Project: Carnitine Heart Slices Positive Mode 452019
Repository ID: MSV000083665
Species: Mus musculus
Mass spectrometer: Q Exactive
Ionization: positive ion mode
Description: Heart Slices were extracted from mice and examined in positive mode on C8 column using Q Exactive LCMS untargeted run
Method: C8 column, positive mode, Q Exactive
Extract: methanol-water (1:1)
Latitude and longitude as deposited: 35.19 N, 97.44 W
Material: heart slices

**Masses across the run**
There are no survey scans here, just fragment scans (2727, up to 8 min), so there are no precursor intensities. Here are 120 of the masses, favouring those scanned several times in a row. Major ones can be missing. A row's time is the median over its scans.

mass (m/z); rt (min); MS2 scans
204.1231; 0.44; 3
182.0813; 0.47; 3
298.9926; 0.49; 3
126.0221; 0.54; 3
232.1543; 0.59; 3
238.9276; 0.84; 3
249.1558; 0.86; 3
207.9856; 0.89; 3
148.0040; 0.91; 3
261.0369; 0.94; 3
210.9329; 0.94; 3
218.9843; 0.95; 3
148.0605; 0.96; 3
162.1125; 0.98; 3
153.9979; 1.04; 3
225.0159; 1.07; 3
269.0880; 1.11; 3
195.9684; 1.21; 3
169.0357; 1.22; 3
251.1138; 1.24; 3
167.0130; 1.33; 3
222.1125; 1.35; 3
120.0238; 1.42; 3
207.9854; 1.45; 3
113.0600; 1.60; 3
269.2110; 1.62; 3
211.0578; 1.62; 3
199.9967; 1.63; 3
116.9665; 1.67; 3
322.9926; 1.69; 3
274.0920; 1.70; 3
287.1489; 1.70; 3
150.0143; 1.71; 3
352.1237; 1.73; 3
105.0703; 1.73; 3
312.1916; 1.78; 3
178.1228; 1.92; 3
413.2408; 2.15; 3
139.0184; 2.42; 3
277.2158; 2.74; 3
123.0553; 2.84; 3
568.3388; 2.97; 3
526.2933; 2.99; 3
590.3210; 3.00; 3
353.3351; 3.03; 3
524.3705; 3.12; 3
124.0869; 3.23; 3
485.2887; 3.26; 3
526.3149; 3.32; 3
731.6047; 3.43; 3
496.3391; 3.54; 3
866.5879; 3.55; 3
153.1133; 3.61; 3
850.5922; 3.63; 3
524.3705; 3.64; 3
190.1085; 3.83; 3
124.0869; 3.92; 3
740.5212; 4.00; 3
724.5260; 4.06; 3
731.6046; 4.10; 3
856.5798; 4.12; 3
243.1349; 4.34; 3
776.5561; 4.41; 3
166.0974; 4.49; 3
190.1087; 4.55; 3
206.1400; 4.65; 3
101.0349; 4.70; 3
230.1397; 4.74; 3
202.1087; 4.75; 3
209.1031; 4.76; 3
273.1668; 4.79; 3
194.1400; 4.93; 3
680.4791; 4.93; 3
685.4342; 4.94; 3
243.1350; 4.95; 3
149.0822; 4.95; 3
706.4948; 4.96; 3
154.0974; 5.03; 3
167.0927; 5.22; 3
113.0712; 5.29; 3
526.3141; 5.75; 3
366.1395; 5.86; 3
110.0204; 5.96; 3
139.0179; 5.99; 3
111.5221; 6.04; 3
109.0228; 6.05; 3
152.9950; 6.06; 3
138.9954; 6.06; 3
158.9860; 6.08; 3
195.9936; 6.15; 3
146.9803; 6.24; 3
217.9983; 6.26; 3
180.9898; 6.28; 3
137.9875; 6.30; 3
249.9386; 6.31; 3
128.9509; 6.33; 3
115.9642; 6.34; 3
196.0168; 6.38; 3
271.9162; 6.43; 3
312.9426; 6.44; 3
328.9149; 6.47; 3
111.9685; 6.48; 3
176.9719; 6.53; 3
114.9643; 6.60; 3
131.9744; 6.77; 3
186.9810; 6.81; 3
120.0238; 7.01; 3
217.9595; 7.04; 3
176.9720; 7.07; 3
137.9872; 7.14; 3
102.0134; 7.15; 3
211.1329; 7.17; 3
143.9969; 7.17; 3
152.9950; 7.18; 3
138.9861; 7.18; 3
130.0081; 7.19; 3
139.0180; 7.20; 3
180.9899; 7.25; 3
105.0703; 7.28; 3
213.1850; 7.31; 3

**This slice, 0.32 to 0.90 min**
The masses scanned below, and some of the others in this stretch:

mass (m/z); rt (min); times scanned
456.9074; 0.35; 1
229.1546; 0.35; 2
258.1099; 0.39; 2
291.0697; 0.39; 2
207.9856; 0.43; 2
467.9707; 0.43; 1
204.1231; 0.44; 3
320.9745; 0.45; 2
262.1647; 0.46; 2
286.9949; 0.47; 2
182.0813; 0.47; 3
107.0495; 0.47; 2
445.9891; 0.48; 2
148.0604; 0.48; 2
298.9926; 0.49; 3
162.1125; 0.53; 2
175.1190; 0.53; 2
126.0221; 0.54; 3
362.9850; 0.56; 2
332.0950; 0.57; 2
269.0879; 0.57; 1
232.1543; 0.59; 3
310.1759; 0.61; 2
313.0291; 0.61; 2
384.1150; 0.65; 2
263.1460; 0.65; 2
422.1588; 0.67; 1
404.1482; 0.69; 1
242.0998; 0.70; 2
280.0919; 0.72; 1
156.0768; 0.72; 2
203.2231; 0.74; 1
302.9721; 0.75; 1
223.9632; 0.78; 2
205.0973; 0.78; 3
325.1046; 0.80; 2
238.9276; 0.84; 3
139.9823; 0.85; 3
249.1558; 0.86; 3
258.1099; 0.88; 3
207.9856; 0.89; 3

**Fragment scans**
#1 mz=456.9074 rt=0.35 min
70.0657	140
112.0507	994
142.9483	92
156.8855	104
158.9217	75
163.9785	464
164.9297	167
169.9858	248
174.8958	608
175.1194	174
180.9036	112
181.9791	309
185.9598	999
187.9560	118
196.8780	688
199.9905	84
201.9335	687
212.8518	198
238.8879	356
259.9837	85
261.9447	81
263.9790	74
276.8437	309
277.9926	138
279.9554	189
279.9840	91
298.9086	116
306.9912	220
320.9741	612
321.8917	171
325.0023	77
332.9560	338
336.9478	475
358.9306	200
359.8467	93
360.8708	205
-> Likely inorganic or metal-containing ion. (p = 0.65)

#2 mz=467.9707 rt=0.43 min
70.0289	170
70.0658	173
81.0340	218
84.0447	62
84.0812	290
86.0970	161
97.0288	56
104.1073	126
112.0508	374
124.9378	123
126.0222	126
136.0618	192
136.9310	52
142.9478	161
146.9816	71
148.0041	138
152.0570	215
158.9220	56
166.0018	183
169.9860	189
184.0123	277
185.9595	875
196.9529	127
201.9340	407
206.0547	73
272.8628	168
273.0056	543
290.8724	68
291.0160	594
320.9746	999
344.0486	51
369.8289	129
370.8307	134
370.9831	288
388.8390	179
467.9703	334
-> By mass alone: 112.0508 C4H6N3O+, 104.1073 C5H14NO+, 97.0288 C5H5O2+, 86.0970 C5H12N+, 84.0812 C5H10N+, 84.0447 C4H6NO+, 81.0340 C5H5O+, 70.0658 C4H8N+, 70.0289 C3H4NO+.

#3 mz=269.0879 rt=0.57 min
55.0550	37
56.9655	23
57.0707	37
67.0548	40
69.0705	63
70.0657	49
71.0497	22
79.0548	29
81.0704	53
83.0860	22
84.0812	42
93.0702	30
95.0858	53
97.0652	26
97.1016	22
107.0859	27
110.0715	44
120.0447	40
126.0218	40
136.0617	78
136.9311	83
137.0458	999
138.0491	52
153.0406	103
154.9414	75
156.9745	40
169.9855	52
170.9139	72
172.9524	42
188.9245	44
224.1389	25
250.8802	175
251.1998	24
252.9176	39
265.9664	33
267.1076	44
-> Likely formula C10H12N4O5 ([M+H]+, ion C10H13N4O5+). (p = 0.98).
Chance of each structure for C10H12N4O5 [M+H]+:
  Allopurinol riboside, OCC1OC(n2ncc3c(O)ncnc32)C(O)C1O 0.50
  Inosine, O=c1nc[nH]c2c1ncn2C1OC(CO)C(O)C1O 0.25
  none of these 0.25
Fragment ions:
  m/z 67.0548 C5H7+
  m/z 69.0705 C5H9+
  m/z 70.0657 C4H8N+ (C6H5N3O5 lost)
  m/z 81.0704 C6H9+ (C4H4N4O5 lost)
  m/z 84.0812 C5H10N+ (C5H3N3O5 lost)
  m/z 95.0858 C7H11+ (C3H2N4O5 lost)
  m/z 110.0715 C5H8N3+ (C5H5NO5 lost)
  m/z 120.0447 C7H6NO+ (C3H7N3O4 lost)
  m/z 136.0617 C4H10NO4+ (C6H3N3O lost)
  m/z 137.0458 C5H5N4O+ (C5H8O4 lost)
  m/z 153.0406 C5H5N4O2+ (C5H8O3 lost)

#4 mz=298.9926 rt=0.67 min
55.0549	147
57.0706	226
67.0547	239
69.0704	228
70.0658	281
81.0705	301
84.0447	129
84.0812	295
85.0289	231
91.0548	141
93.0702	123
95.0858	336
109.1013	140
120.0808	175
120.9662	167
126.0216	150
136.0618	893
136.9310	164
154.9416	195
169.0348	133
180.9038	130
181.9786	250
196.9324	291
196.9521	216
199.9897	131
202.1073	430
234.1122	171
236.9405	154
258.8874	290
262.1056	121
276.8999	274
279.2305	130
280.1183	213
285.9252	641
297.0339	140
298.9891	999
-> By mass alone: 95.0858 C7H11+, 93.0702 C7H9+, 91.0548 C7H7+, 85.0289 C4H5O2+, 84.0812 C5H10N+, 84.0447 C4H6NO+, 81.0705 C6H9+, 70.0658 C4H8N+, 69.0704 C5H9+, 67.0547 C5H7+, 57.0706 C4H9+, 55.0549 C4H7+.

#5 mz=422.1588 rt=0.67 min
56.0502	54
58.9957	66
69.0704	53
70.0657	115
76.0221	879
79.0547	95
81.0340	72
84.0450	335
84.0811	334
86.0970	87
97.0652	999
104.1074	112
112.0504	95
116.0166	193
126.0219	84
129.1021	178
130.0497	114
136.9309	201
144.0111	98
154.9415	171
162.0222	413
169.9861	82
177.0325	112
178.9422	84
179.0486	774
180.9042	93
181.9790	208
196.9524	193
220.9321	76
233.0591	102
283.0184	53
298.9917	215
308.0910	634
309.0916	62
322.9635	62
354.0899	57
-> Likely formula C16H27N3O8S ([M+H]+, ion C16H28N3O8S+). (p = 0.82). Class: Carboxylic acids and derivatives.
Chance of each structure for C16H27N3O8S [M+H]+:
  CCC(O)C(CC=O)SCC(NC(=O)CCC(N)C(=O)O)C(=O)NCC(=O)O (in silico) 0.13
  none of these 0.87
Fragment ions:
  m/z 56.0502 C3H6N+
  m/z 58.9957 C2H3S+
  m/z 69.0704 C5H9+
  m/z 70.0657 C4H8N+
  m/z 76.0221 C2H6NS+
  m/z 79.0547 C6H7+
  m/z 81.0340 C5H5O+
  m/z 84.0450 C4H6NO+
  m/z 84.0811 C5H10N+
  m/z 86.0970 C5H12N+
  m/z 97.0652 C6H9O+
  m/z 104.1074 C5H14NO+
  m/z 112.0504 C4H6N3O+
  m/z 116.0166 C4H6NOS+
  m/z 126.0219 C2H8NO3S+
  m/z 129.1021 C6H13N2O+
  m/z 130.0497 C5H8NO3+
  m/z 144.0111 C5H6NO2S+
  m/z 162.0222 C5H8NO3S+
  m/z 179.0486 C5H11N2O3S+
  m/z 233.0591 C8H13N2O4S+ (C8H15NO4 lost)
  m/z 308.0910 C10H18N3O6S+ (C6H10O2 lost)

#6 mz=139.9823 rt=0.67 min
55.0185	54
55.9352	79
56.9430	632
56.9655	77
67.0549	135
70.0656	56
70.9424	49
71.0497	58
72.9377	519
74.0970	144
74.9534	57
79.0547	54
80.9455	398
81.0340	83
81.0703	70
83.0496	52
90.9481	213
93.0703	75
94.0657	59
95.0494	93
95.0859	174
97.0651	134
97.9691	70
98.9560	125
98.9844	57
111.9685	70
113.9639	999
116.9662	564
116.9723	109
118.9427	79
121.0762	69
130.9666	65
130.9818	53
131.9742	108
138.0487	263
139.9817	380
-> Likely inorganic or metal-containing ion. (p = 0.80)

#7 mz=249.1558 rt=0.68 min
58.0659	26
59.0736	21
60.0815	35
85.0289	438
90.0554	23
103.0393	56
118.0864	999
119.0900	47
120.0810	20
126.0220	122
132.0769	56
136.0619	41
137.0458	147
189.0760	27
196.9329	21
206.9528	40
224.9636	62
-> By mass alone: 118.0864 C5H12NO2+.

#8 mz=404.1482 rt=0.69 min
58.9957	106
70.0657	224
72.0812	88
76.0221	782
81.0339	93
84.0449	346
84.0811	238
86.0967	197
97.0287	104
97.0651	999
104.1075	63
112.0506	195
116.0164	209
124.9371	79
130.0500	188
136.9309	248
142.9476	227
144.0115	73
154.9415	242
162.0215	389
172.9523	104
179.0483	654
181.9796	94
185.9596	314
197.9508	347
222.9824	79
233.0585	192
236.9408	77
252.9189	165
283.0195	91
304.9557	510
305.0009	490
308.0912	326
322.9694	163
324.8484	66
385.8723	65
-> Best ion formula, uncertain: C16H26N3O7S+. (p = 0.69). Class: Carboxylic acids and derivatives.
Fragment ions:
  m/z 58.9957 C2H3S+
  m/z 70.0657 C4H8N+
  m/z 72.0812 C4H10N+
  m/z 76.0221 C2H6NS+
  m/z 81.0339 C5H5O+
  m/z 84.0449 C4H6NO+
  m/z 84.0811 C5H10N+
  m/z 86.0967 C5H12N+
  m/z 97.0287 C5H5O2+
  m/z 97.0651 C6H9O+
  m/z 104.1075 C5H14NO+
  m/z 112.0506 C4H6N3O+
  m/z 116.0164 C4H6NOS+
  m/z 130.0500 C5H8NO3+
  m/z 144.0115 C5H6NO2S+
  m/z 233.0585 C8H13N2O4S+ (C8H13NO3 lost)
  m/z 308.0912 C10H18N3O6S+ (C6H8O lost)

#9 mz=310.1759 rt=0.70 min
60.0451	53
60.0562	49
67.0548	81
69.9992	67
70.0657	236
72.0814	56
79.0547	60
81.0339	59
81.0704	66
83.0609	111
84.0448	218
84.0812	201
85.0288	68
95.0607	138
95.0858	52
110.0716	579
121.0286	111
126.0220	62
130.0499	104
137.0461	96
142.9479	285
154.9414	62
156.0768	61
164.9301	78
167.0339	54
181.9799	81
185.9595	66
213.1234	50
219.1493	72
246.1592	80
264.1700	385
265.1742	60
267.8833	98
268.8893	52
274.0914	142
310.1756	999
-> Best ion formula, uncertain: C15H24N3O4+. A better scan would help confirm this. (p = 0.70).
Fragment ions:
  m/z 60.0451 C2H6NO+
  m/z 67.0548 C5H7+
  m/z 70.0657 C4H8N+
  m/z 72.0814 C4H10N+
  m/z 79.0547 C6H7+
  m/z 81.0339 C5H5O+
  m/z 81.0704 C6H9+
  m/z 83.0609 C4H7N2+
  m/z 84.0448 C4H6NO+
  m/z 84.0812 C5H10N+
  m/z 85.0288 C4H5O2+
  m/z 95.0607 C5H7N2+
  m/z 95.0858 C7H11+
  m/z 110.0716 C5H8N3+
  m/z 121.0286 C7H5O2+ (C8H19N3O2 lost)
  m/z 130.0499 C5H8NO3+ (C10H16N2O lost)
  m/z 156.0768 C6H10N3O2+ (C9H14O2 lost)
  m/z 167.0339 C8H7O4+ (C7H17N3 lost)
  m/z 213.1234 C10H17N2O3+ (C5H7NO lost)
  m/z 219.1493 C13H19N2O+ (C2H5NO3 lost)
  m/z 264.1700 C14H22N3O2+ (CH2O2 lost)
  m/z 310.1756 C15H24N3O4+ (precursor)

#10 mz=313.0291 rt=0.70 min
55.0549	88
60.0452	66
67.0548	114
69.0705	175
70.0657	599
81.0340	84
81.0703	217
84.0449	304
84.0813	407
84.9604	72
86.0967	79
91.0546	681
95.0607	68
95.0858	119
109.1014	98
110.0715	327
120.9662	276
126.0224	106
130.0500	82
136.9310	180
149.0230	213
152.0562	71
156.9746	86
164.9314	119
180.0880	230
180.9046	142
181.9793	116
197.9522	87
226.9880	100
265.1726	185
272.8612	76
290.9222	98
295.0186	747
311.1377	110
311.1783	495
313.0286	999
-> Neutral losses: H2O to 295.0186. By mass alone: 130.0500 C5H8NO3+, 110.0715 C5H8N3+, 109.1014 C8H13+, 95.0858 C7H11+, 95.0607 C5H7N2+, 91.0546 C7H7+, 86.0967 C5H12N+, 84.0813 C5H10N+, 84.0449 C4H6NO+, 81.0703 C6H9+, 81.0340 C5H5O+, 70.0657 C4H8N+, 69.0705 C5H9+, 67.0548 C5H7+, 60.0452 C2H6NO+, 55.0549 C4H7+. Ranked ion formulas (unconfirmed): C11H14BrN4O2+, score 0.12.

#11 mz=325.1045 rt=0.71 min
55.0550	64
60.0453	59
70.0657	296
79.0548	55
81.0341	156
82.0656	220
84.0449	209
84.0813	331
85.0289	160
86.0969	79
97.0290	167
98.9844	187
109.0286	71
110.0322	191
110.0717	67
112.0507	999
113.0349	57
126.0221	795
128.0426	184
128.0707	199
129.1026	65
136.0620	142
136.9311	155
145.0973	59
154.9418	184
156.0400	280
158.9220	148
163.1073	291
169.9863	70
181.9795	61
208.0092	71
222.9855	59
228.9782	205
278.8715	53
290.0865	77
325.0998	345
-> By mass alone: 163.1073 C6H15N2O3+, 145.0973 C6H13N2O2+, 113.0349 C4H5N2O2+, 112.0507 C4H6N3O+, 97.0290 C5H5O2+, 86.0969 C5H12N+, 85.0289 C4H5O2+, 84.0813 C5H10N+, 84.0449 C4H6NO+, 82.0656 C5H8N+, 81.0341 C5H5O+, 79.0548 C6H7+, 70.0657 C4H8N+, 60.0453 C2H6NO+, 55.0550 C4H7+.

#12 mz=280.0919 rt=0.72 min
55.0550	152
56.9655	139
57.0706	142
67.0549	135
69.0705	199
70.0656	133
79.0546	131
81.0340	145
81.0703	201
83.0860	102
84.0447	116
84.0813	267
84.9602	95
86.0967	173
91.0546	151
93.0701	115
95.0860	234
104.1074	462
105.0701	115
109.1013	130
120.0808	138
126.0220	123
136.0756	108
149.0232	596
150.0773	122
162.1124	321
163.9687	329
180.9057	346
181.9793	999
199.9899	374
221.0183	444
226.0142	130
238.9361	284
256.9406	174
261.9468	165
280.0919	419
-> The ion is C8H20NNaO6P+. (p = 0.98). Class: Glycerophospholipids. Another ion of the same compound would help confirm this.
Fragment ions:
  m/z 55.0550 C4H7+
  m/z 57.0706 C4H9+
  m/z 67.0549 C5H7+
  m/z 69.0705 C5H9+
  m/z 70.0656 C4H8N+
  m/z 79.0546 C6H7+
  m/z 81.0340 C5H5O+
  m/z 81.0703 C6H9+
  m/z 83.0860 C6H11+
  m/z 84.0447 C4H6NO+
  m/z 84.0813 C5H10N+
  m/z 86.0967 C5H12N+ (C3H8NaO6P lost)
  m/z 91.0546 C7H7+
  m/z 93.0701 C7H9+
  m/z 95.0860 C7H11+
  m/z 104.1074 C5H14NO+ (C3H6NaO5P lost)
  m/z 105.0701 C8H9+
  m/z 109.1013 C8H13+
  m/z 120.0808 C8H10N+
  m/z 136.0756 C8H10NO+
  m/z 162.1124 C7H16NO3+ (CH4NaO3P lost)
  m/z 221.0183 C5H11NaO6P+ (C3H9N lost)
  m/z 280.0919 C8H20NNaO6P+ (precursor)

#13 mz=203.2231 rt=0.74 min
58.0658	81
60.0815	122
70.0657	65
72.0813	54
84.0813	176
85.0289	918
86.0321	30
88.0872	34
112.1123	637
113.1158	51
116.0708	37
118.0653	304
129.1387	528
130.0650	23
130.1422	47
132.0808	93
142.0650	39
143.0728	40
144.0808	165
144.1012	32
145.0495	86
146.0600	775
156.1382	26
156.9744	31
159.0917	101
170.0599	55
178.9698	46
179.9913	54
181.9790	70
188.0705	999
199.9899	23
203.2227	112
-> The ion is C10H27N4+. Much of the strong signal is not assigned to this ion.

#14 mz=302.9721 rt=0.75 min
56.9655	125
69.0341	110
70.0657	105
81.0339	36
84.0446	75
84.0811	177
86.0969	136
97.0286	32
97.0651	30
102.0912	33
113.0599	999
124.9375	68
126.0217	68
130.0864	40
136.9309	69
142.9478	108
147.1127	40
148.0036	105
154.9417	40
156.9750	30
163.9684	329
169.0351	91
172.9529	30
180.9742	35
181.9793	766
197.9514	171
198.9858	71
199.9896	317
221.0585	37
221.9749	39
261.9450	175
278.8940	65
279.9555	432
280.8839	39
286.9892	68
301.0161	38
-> By mass alone: 86.0969 C5H12N+, 84.0811 C5H10N+, 84.0446 C4H6NO+, 70.0657 C4H8N+, 69.0341 C4H5O+.

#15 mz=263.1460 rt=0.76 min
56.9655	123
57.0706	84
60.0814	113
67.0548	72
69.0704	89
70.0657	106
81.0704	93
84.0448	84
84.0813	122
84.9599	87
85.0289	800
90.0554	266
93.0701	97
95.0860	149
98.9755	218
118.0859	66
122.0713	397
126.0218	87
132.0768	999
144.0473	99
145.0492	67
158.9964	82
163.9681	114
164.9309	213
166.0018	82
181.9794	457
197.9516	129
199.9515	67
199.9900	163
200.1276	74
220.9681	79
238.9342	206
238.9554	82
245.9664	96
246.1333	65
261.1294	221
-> Tentatively Creatine, CN(CC(=O)O)C(=N)N (C4H9N3O2, [2M+H]+). Another ion of the same compound would help confirm this. (p = 0.56).
Fragment ions:
  m/z 57.0706 C4H9+
  m/z 60.0814 C3H10N+
  m/z 70.0657 C4H8N+ (C4H11N5O4 lost)
  m/z 84.0448 C4H6NO+ (C4H13N5O3 lost)
  m/z 84.0813 C5H10N+ (C3H9N5O4 lost)
  m/z 85.0289 C4H5O2+ (C4H14N6O2 lost)
  m/z 90.0554 C3H8NO2+ (C5H11N5O2 lost)
  m/z 118.0859 C5H12NO2+ (C3H7N5O2 lost)
  m/z 122.0713 C6H8N3+
  m/z 132.0768 C4H10N3O2+ (C4H9N3O2 lost)

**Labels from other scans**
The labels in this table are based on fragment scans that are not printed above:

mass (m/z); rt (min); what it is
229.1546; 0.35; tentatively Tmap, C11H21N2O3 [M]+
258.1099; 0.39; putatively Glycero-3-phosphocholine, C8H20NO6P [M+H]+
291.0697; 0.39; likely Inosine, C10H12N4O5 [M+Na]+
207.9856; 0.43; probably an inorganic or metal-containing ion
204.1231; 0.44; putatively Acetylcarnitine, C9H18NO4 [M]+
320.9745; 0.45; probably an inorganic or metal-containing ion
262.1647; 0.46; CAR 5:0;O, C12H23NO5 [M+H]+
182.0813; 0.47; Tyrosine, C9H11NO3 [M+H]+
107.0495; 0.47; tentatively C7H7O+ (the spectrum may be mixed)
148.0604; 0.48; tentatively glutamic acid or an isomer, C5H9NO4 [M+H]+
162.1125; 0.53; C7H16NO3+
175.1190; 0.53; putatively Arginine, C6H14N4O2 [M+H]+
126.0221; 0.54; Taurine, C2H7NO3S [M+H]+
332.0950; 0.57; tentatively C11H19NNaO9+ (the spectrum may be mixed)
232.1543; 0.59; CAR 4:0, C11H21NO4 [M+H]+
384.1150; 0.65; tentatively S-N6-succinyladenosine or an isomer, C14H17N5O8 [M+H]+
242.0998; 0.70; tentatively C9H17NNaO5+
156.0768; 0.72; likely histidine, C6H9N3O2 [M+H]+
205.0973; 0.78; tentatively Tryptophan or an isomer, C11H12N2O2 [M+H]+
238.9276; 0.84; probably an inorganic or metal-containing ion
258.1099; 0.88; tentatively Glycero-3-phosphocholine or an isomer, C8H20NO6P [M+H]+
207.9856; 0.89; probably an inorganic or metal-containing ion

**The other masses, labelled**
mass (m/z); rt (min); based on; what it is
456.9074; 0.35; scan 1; probably an inorganic or metal-containing ion
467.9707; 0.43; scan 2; unlabelled
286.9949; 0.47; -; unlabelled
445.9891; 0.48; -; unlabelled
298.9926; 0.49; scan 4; unlabelled
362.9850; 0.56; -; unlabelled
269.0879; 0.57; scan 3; probably C10H12N4O5 [M+H]+
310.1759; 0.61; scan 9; tentatively C15H24N3O4+
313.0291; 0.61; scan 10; unlabelled
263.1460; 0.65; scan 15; tentatively Creatine, C4H9N3O2 [2M+H]+
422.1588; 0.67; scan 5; probably C16H27N3O8S [M+H]+
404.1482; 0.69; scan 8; tentatively C16H26N3O7S+
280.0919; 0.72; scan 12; probably C8H20NNaO6P+
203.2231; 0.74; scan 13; probably C10H27N4+ (the spectrum may be mixed)
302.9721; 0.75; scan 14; unlabelled
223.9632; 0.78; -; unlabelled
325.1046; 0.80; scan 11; unlabelled
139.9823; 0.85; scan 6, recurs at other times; probably an inorganic or metal-containing ion (perhaps background, or a peak's tail)
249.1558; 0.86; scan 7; unlabelled